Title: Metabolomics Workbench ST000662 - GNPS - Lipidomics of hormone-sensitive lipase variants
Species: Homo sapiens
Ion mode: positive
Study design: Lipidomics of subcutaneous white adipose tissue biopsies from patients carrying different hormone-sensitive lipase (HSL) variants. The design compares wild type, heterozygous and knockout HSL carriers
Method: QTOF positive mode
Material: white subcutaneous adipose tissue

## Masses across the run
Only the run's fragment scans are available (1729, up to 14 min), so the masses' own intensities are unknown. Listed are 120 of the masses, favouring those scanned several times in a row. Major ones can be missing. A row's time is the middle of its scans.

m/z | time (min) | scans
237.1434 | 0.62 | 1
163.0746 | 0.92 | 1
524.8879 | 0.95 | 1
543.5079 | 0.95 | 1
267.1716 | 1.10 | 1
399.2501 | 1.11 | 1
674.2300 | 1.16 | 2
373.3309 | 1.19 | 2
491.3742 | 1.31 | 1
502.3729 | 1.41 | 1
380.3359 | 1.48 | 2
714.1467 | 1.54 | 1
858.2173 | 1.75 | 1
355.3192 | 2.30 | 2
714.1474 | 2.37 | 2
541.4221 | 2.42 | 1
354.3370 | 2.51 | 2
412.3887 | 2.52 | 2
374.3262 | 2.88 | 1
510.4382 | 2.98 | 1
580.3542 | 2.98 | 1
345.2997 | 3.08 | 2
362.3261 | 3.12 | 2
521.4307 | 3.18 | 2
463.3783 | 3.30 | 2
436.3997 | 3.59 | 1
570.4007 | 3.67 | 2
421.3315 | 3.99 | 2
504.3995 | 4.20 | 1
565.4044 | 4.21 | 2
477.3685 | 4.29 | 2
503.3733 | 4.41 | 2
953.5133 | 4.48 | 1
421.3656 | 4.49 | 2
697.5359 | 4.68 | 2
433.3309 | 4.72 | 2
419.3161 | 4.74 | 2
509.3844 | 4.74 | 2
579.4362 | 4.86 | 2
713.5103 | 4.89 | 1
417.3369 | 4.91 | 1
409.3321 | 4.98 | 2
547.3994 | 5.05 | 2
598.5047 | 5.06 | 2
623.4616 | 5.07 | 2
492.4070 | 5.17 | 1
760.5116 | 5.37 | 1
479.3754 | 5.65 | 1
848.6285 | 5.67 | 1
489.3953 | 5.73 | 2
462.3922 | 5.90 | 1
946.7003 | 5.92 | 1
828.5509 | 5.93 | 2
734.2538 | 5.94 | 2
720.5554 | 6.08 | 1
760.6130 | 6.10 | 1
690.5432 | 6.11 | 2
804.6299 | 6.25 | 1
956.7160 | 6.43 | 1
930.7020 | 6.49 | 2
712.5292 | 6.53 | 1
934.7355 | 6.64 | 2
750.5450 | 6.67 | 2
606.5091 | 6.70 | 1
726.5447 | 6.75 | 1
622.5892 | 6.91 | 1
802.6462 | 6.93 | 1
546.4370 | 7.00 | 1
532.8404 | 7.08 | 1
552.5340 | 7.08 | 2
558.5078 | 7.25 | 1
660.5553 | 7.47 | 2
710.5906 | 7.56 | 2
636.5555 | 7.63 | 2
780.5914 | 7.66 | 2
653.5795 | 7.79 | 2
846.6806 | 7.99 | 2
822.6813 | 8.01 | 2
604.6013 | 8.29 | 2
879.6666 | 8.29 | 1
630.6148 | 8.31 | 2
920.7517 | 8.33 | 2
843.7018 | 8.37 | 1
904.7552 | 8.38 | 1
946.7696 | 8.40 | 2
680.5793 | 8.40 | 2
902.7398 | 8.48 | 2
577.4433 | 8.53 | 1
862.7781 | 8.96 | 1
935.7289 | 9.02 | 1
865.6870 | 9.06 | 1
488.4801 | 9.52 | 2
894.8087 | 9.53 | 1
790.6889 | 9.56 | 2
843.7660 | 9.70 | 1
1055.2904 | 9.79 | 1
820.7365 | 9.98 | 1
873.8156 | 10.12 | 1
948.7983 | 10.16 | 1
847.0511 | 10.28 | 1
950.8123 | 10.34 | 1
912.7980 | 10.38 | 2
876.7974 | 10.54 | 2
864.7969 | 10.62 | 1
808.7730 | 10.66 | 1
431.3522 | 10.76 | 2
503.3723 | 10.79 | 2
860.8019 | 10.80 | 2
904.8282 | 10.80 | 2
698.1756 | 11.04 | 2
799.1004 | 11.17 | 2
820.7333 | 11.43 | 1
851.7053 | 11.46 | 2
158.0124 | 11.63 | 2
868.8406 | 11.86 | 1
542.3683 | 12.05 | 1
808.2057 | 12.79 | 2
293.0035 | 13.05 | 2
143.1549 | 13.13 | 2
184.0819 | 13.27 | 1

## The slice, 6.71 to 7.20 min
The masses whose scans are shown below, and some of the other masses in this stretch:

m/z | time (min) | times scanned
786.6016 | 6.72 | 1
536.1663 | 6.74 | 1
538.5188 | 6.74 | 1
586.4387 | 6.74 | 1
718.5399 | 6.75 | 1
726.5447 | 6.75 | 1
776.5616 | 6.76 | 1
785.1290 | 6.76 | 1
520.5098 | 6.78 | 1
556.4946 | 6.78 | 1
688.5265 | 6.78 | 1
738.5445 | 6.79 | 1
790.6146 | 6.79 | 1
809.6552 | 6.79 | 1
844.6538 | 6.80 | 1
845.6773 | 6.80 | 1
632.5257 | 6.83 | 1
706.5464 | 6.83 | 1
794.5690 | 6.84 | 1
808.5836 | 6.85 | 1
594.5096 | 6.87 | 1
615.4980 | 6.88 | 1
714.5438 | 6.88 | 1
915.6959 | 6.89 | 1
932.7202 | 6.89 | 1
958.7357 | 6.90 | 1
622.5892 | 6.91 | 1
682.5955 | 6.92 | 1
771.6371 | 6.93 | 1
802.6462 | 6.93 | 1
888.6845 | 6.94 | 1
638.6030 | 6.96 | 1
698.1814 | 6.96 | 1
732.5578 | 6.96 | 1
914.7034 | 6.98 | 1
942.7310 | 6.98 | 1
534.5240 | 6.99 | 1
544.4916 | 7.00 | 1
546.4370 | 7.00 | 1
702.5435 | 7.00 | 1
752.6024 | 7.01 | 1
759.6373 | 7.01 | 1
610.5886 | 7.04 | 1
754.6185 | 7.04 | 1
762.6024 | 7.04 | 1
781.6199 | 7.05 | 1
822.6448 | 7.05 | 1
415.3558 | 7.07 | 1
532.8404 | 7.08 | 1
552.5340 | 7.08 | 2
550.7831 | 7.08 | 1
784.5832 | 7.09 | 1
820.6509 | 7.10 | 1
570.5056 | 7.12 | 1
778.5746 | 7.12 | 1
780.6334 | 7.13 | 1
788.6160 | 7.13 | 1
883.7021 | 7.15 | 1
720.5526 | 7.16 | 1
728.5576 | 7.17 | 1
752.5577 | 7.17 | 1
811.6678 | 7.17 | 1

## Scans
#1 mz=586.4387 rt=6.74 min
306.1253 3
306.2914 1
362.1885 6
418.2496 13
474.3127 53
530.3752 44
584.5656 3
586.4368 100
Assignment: Ion C36H61NO3P+, likely [M+H]+ of C36H60NO3P; structure open. A better scan would help confirm this.
Fragment ions: m/z 306.1253 C16H21NO3P+; m/z 362.1885 C20H29NO3P+; m/z 418.2496 C24H37NO3P+ loss of C12H24; m/z 474.3127 C28H45NO3P+ loss of C8H16; m/z 530.3752 C32H53NO3P+ loss of C4H8; m/z 586.4368 C36H61NO3P+ (precursor)

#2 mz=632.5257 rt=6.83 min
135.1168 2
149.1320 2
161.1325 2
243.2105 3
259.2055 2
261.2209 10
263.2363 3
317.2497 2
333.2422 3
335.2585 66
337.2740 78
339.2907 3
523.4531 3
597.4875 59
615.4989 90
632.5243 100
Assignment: Fragments are those of a diacylglycerol. Mass fits DG 18:2_18:3, C39H66O5, as [M+NH4]+. Double-bond positions are not determined.
Fragment ions: m/z 261.2209 C18H29O+; m/z 335.2585 C21H35O3+; m/z 337.2740 C21H37O3+; m/z 597.4875 C39H65O4+ loss of H2O + NH3; m/z 615.4989 C39H67O5+ loss of NH3; m/z 632.5243 C39H70NO5+ (precursor)

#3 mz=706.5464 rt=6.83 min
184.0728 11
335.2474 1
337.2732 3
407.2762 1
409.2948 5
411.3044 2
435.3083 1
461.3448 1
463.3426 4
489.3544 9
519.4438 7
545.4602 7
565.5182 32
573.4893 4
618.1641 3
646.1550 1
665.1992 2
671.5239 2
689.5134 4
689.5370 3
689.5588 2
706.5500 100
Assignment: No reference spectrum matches. Candidate ion formulas, none certain: C37H77N3O7P+ 0.09.

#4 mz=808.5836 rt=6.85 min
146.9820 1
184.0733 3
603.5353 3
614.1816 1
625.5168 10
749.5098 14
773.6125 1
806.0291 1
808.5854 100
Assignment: Best ion formula, uncertain: C44H84NNaO8P+. Likely class: Glycerophospholipids.
Fragment ions: m/z 146.9820 C2H5NaO4P+; m/z 749.5098 C41H75NaO8P+ loss of C3H9N; m/z 808.5854 C44H84NNaO8P+ (precursor)

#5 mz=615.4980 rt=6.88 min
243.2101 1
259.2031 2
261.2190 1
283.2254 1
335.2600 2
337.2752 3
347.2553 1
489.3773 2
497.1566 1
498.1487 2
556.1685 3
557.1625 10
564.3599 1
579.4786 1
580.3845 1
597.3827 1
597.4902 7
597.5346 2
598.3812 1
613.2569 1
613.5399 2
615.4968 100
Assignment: Comes out with scan 2, and the two masses fit one molecule, C39H66O5, as [M+NH4]+ there and [M+H]+ here. That would make the ion C39H67O5+.

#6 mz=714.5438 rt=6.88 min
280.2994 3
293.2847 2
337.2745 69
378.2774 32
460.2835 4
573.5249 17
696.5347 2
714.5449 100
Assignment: Best ion formula, uncertain: C40H77NO7P+.
Fragment ions: m/z 337.2745 C21H37O3+; m/z 460.2835 C23H43NO6P+; m/z 573.5249 C38H69O3+ loss of C2H8NO4P; m/z 714.5449 C40H77NO7P+ (precursor)

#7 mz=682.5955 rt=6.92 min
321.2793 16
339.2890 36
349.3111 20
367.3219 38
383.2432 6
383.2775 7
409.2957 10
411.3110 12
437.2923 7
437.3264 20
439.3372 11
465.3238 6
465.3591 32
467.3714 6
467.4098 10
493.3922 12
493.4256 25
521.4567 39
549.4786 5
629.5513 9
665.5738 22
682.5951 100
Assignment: Ion C41H80NO6+, likely [M+NH4]+ of C41H76O6; structure open. Likely class: Glycerolipids.
Fragment ions: m/z 321.2793 C21H37O2+; m/z 339.2890 C21H39O3+; m/z 349.3111 C23H41O2+; m/z 367.3219 C23H43O3+; m/z 383.2775 C22H39O5+; m/z 411.3110 C24H43O5+; m/z 467.3714 C28H51O5+; m/z 467.4098 C29H55O4+; m/z 493.4256 C31H57O4+ loss of C10H23NO2; m/z 521.4567 C33H61O4+ loss of C8H19NO2; m/z 549.4786 C34H63NO4+•; m/z 629.5513 C41H73O4+ loss of 2 H2O + NH3; m/z 665.5738 C41H77O6+ loss of NH3; m/z 682.5951 C41H80NO6+ (precursor)

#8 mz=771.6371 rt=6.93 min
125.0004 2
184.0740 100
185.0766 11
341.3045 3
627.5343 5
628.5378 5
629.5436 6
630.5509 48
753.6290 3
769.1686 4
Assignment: Fragments are those of a sphingomyelin. Mass fits SM 39:2;O2, C44H87N2O6P, as [M+H]+.
Fragment ions: m/z 184.0740 C5H15NO4P+

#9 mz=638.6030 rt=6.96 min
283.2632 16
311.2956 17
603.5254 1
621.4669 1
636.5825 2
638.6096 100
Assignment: The ion is C40H80NO4+.
Fragment ions: m/z 283.2632 C18H35O2+; m/z 311.2956 C20H39O2+; m/z 638.6096 C40H80NO4+ (precursor)

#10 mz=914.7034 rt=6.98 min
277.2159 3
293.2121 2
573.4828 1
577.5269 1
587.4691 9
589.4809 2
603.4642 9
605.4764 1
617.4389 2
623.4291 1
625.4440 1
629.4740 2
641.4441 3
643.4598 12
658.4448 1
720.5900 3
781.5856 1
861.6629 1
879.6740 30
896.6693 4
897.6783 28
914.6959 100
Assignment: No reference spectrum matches. No formula scored well. Neutral losses: NH3 to 897.6783, H2O + NH3 to 879.6740.

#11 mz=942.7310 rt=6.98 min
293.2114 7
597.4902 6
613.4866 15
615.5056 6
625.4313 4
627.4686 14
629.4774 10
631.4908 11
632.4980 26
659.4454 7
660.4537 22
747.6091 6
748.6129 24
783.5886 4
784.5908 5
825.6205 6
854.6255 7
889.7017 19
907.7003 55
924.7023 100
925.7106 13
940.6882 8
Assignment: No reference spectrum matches. No formula scored well. Neutral losses: NH3 to 925.7106, H2O + NH3 to 907.7003.

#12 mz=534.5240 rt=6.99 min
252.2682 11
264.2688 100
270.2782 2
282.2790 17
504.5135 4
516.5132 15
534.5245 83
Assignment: The ion is C35H68NO2+.
Fragment ions: m/z 252.2682 C17H34N+; m/z 264.2688 C18H34N+; m/z 282.2790 C18H36NO+; m/z 504.5135 C34H66NO+ loss of CH2O; m/z 516.5132 C35H66NO+ loss of H2O; m/z 534.5245 C35H68NO2+ (precursor)

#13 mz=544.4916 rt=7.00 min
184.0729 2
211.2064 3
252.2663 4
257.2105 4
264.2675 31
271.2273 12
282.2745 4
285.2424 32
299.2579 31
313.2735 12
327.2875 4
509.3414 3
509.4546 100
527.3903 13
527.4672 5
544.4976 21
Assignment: The ion is C32H66NO5+. Likely class: Glycerolipids.
Fragment ions: m/z 264.2675 C18H34N+; m/z 271.2273 C16H31O3+; m/z 285.2424 C17H33O3+; m/z 299.2579 C18H35O3+; m/z 313.2735 C19H37O3+; m/z 509.4546 C32H61O4+ loss of H2O + NH3; m/z 527.4672 C32H63O5+ loss of NH3; m/z 544.4976 C32H66NO5+ (precursor)

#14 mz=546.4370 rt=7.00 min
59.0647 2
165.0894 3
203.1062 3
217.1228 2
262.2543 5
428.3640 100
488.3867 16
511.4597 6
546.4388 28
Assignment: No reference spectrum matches. No formula scored well.

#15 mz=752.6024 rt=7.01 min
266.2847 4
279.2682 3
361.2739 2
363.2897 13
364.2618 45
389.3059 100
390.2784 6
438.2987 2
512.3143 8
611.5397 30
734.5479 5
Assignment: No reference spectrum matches. Candidate ion formulas, none certain: C44H82NO8+ 0.44.

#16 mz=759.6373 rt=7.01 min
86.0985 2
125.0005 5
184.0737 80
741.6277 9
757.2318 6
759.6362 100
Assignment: Lipid: SM 38:1;O2 (C43H87N2O6P, [M+H]+). Sum composition; the individual chains are not resolved.
Fragment ions: m/z 125.0005 C2H6O4P+; m/z 184.0737 C5H15NO4P+; m/z 741.6277 C43H86N2O5P+ loss of H2O; m/z 759.6362 C43H88N2O6P+ (precursor)

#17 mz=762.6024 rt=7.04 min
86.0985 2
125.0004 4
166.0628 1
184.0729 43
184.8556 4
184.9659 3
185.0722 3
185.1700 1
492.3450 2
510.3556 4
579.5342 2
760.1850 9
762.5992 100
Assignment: Level 3: PC 34:0 | C42H84NO8P | [M+H]+. Only the total of carbons and double bonds is known.
Fragment ions: m/z 125.0004 C2H6O4P+; m/z 184.0729 C5H15NO4P+; m/z 492.3450 C25H51NO6P+; m/z 510.3556 C25H53NO7P+; m/z 762.5992 C42H85NO8P+ (precursor)

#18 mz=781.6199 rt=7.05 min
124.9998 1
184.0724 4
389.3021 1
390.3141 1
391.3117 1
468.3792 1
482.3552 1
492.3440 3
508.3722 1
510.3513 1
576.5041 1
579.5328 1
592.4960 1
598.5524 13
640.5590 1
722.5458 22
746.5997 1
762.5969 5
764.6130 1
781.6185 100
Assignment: Comes out with scan 16, and the two masses fit one molecule, C43H87N2O6P, as [M+H]+ there and [M+Na]+ here. Probably SM 38:1;O2, C43H87N2O6P, as [M+Na]+.
Fragment ions: m/z 722.5458 C40H78NNaO6P+ loss of C3H9N; m/z 781.6185 C43H87N2NaO6P+ (precursor)

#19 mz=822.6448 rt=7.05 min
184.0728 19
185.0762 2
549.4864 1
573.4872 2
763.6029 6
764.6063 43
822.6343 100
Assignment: Best ion formula, uncertain: C45H90N3NaO6P+. This ion alone may not settle the call.
Fragment ions: m/z 763.6029 C44H85NaO6P+ loss of CH5N3

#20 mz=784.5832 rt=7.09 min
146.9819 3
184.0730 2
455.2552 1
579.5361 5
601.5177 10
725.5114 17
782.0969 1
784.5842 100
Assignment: Appears at about the same time as scan 17, and the two masses fit one molecule, C42H84NO8P, as [M+H]+ there and [M+Na]+ here. That would make the ion C42H84NNaO8P+.
Fragment ions: m/z 146.9819 C2H5NaO4P+; m/z 725.5114 C39H75NaO8P+ loss of C3H9N; m/z 784.5842 C42H84NNaO8P+ (precursor)

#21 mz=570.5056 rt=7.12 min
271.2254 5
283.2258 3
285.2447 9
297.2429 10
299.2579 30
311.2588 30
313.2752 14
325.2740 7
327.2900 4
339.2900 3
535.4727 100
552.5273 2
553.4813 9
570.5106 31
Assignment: diacylglycerol; DG 31:1; C34H64O5; [M+NH4]+.
Fragment ions: m/z 271.2254 C16H31O3+; m/z 297.2429 C18H33O3+; m/z 299.2579 C18H35O3+; m/z 311.2588 C19H35O3+; m/z 313.2752 C19H37O3+; m/z 325.2740 C20H37O3+; m/z 327.2900 C20H39O3+; m/z 535.4727 C34H63O4+ loss of H2O + NH3; m/z 553.4813 C34H65O5+ loss of NH3; m/z 570.5106 C34H68NO5+ (precursor)

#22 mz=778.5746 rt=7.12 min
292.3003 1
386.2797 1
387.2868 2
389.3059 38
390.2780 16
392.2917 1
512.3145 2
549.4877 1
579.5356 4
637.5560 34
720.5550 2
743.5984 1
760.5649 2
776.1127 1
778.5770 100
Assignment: Ion C45H81NO7P+, likely [M+H]+ of C45H80NO7P; structure open. Likely class: Glycerophospholipids.
Fragment ions: m/z 389.3059 C25H41O3+; m/z 512.3145 C27H47NO6P+; m/z 579.5356 C37H71O4+ loss of C8H10NO3P; m/z 637.5560 C43H73O3+ loss of C2H8NO4P; m/z 760.5649 C45H79NO6P+ loss of H2O; m/z 778.5770 C45H81NO7P+ (precursor)

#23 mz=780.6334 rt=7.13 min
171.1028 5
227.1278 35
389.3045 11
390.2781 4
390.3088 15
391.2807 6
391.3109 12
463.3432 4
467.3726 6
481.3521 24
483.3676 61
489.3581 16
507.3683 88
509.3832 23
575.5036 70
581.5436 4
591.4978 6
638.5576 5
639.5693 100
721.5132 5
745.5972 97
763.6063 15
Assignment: Best ion formula, uncertain: C46H86NO8+.
Fragment ions: m/z 171.1028 C9H15O3+; m/z 227.1278 C12H19O4+; m/z 389.3045 C25H41O3+; m/z 391.3109 C24H41NO3+•; m/z 467.3726 C28H51O5+; m/z 481.3521 C28H49O6+; m/z 483.3676 C28H51O6+; m/z 507.3683 C30H51O6+; m/z 509.3832 C30H53O6+; m/z 575.5036 C37H67O4+; m/z 591.4978 C37H67O5+ loss of C9H19NO3; m/z 639.5693 C43H75O3+; m/z 745.5972 C46H81O7+ loss of H2O + NH3; m/z 763.6063 C46H83O8+ loss of NH3

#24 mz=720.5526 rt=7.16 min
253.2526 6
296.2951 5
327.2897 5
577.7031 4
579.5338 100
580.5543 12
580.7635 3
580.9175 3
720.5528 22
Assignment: PE 34:0, C39H78NO8P, [M+H]+; phosphatidylethanolamine by its class-specific fragments.
Fragment ions: m/z 253.2526 C17H33O+; m/z 296.2951 C19H38NO+; m/z 327.2897 C20H39O3+; m/z 579.5338 C37H71O4+ loss of C2H8NO4P; m/z 720.5528 C39H79NO8P+ (precursor)

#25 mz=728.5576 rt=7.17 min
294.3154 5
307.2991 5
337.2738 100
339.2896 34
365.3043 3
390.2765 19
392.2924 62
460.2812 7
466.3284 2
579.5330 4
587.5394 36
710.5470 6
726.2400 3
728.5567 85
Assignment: Tentatively the lipid PE O-36:3 (C41H78NO7P, [M+H]+).
Fragment ions: m/z 294.3154 C20H40N+; m/z 307.2991 C21H39O+; m/z 337.2738 C21H37O3+; m/z 339.2896 C21H39O3+; m/z 390.2765 C20H41NO4P+; m/z 392.2924 C20H43NO4P+; m/z 460.2812 C23H43NO6P+; m/z 587.5394 C39H71O3+ loss of C2H8NO4P; m/z 710.5470 C41H77NO6P+ loss of H2O; m/z 728.5567 C41H79NO7P+ (precursor)

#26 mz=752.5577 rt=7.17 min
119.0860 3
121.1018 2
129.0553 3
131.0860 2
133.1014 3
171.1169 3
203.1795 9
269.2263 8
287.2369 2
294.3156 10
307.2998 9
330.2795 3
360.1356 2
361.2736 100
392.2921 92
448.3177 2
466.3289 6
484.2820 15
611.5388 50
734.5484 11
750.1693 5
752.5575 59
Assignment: Lipid PE O-38:5 (C43H78NO7P, [M+H]+); chains and positions are not fixed.
Fragment ions: m/z 203.1795 C15H23+; m/z 269.2263 C20H29+; m/z 294.3156 C20H40N+; m/z 307.2998 C21H39O+; m/z 361.2736 C23H37O3+; m/z 392.2921 C20H43NO4P+; m/z 466.3289 C23H49NO6P+; m/z 484.2820 C25H43NO6P+; m/z 611.5388 C41H71O3+ loss of C2H8NO4P; m/z 734.5484 C43H77NO6P+ loss of H2O; m/z 752.5575 C43H79NO7P+ (precursor)

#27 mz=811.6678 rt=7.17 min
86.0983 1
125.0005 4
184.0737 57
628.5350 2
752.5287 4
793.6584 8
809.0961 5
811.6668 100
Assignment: Fragments are those of a sphingomyelin. Mass fits SM 42:3;O2, C47H91N2O6P, as [M+H]+.
Fragment ions: m/z 125.0005 C2H6O4P+; m/z 184.0737 C5H15NO4P+; m/z 793.6584 C47H90N2O5P+ loss of H2O; m/z 811.6668 C47H92N2O6P+ (precursor)

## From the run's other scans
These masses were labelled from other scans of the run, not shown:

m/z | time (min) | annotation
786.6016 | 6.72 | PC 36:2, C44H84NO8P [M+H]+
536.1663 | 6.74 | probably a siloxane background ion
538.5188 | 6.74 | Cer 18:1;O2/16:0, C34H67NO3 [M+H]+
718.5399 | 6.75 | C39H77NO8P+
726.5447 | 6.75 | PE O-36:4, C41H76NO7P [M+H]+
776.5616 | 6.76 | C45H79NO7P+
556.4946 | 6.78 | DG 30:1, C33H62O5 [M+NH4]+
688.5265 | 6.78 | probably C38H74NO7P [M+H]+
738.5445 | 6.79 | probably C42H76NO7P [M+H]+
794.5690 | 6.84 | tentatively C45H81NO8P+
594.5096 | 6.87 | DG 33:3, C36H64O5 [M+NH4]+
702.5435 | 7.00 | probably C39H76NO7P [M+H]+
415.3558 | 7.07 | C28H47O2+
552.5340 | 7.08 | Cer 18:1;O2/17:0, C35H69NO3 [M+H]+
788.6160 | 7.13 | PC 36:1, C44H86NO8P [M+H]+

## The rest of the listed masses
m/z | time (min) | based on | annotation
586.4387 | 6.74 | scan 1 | probably C36H60NO3P [M+H]+
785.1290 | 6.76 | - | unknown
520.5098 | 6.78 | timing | probably [M+H-H2O]+ of the molecule that gives 538.5188 (Cer 18:1;O2/16:0)
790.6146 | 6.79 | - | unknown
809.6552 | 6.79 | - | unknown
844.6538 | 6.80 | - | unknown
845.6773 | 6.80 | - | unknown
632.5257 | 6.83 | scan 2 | DG 18:2_18:3, C39H66O5 [M+NH4]+
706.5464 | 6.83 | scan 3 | unknown
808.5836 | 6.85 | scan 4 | tentatively C44H84NNaO8P+
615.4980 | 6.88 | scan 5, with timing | probably [M+H]+ of the molecule that gives 632.5257 (DG 18:2_18:3)
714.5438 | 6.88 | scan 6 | tentatively C40H77NO7P+
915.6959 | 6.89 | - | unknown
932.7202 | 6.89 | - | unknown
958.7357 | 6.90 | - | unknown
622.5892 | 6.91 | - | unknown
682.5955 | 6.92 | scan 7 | probably C41H76O6 [M+NH4]+
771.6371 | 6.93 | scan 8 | SM 39:2;O2, C44H87N2O6P [M+H]+
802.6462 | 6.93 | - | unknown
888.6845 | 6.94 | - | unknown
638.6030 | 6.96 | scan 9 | C40H80NO4+
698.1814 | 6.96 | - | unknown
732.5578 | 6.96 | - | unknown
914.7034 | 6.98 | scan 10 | unknown
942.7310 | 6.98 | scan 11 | unknown
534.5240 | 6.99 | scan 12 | C35H68NO2+
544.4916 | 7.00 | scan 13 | C32H66NO5+
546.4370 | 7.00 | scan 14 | unknown
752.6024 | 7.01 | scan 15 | unknown
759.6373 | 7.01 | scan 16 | SM 38:1;O2, C43H87N2O6P [M+H]+
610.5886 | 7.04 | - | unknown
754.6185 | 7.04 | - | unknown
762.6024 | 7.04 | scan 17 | PC 34:0, C42H84NO8P [M+H]+
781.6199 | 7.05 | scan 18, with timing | probably [M+Na]+ of the molecule that gives 759.6373 (SM 38:1;O2)
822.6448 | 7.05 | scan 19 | tentatively C45H90N3NaO6P+
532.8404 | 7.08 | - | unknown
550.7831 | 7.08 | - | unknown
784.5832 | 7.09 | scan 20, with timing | probably [M+Na]+ of the molecule that gives 762.6024 (PC 34:0)
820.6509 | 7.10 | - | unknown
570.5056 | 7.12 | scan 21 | DG 31:1, C34H64O5 [M+NH4]+
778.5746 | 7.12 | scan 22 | probably C45H80NO7P [M+H]+
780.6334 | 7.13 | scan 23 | tentatively C46H86NO8+
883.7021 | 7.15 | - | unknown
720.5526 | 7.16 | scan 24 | PE 34:0, C39H78NO8P [M+H]+
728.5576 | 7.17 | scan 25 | tentatively PE O-36:3, C41H78NO7P [M+H]+
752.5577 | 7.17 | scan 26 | PE O-38:5, C43H78NO7P [M+H]+
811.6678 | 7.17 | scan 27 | SM 42:3;O2, C47H91N2O6P [M+H]+

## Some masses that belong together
- At 6.74 min, 2 masses probably come from one molecule, Cer 18:1;O2/16:0 (C34H67NO3): 538.5188 [M+H]+ and 520.5098 [M+H-H2O]+.
- At 6.83 min, 2 masses probably come from one molecule, DG 18:2_18:3 (C39H66O5): 632.5257 [M+NH4]+ and 615.4980 [M+H]+.
- At 7.01 min, 2 masses probably come from one molecule, SM 38:1;O2 (C43H87N2O6P): 759.6373 [M+H]+ and 781.6199 [M+Na]+.
- At 7.04 min, 2 masses probably come from one molecule, PC 34:0 (C42H84NO8P): 762.6024 [M+H]+ and 784.5832 [M+Na]+.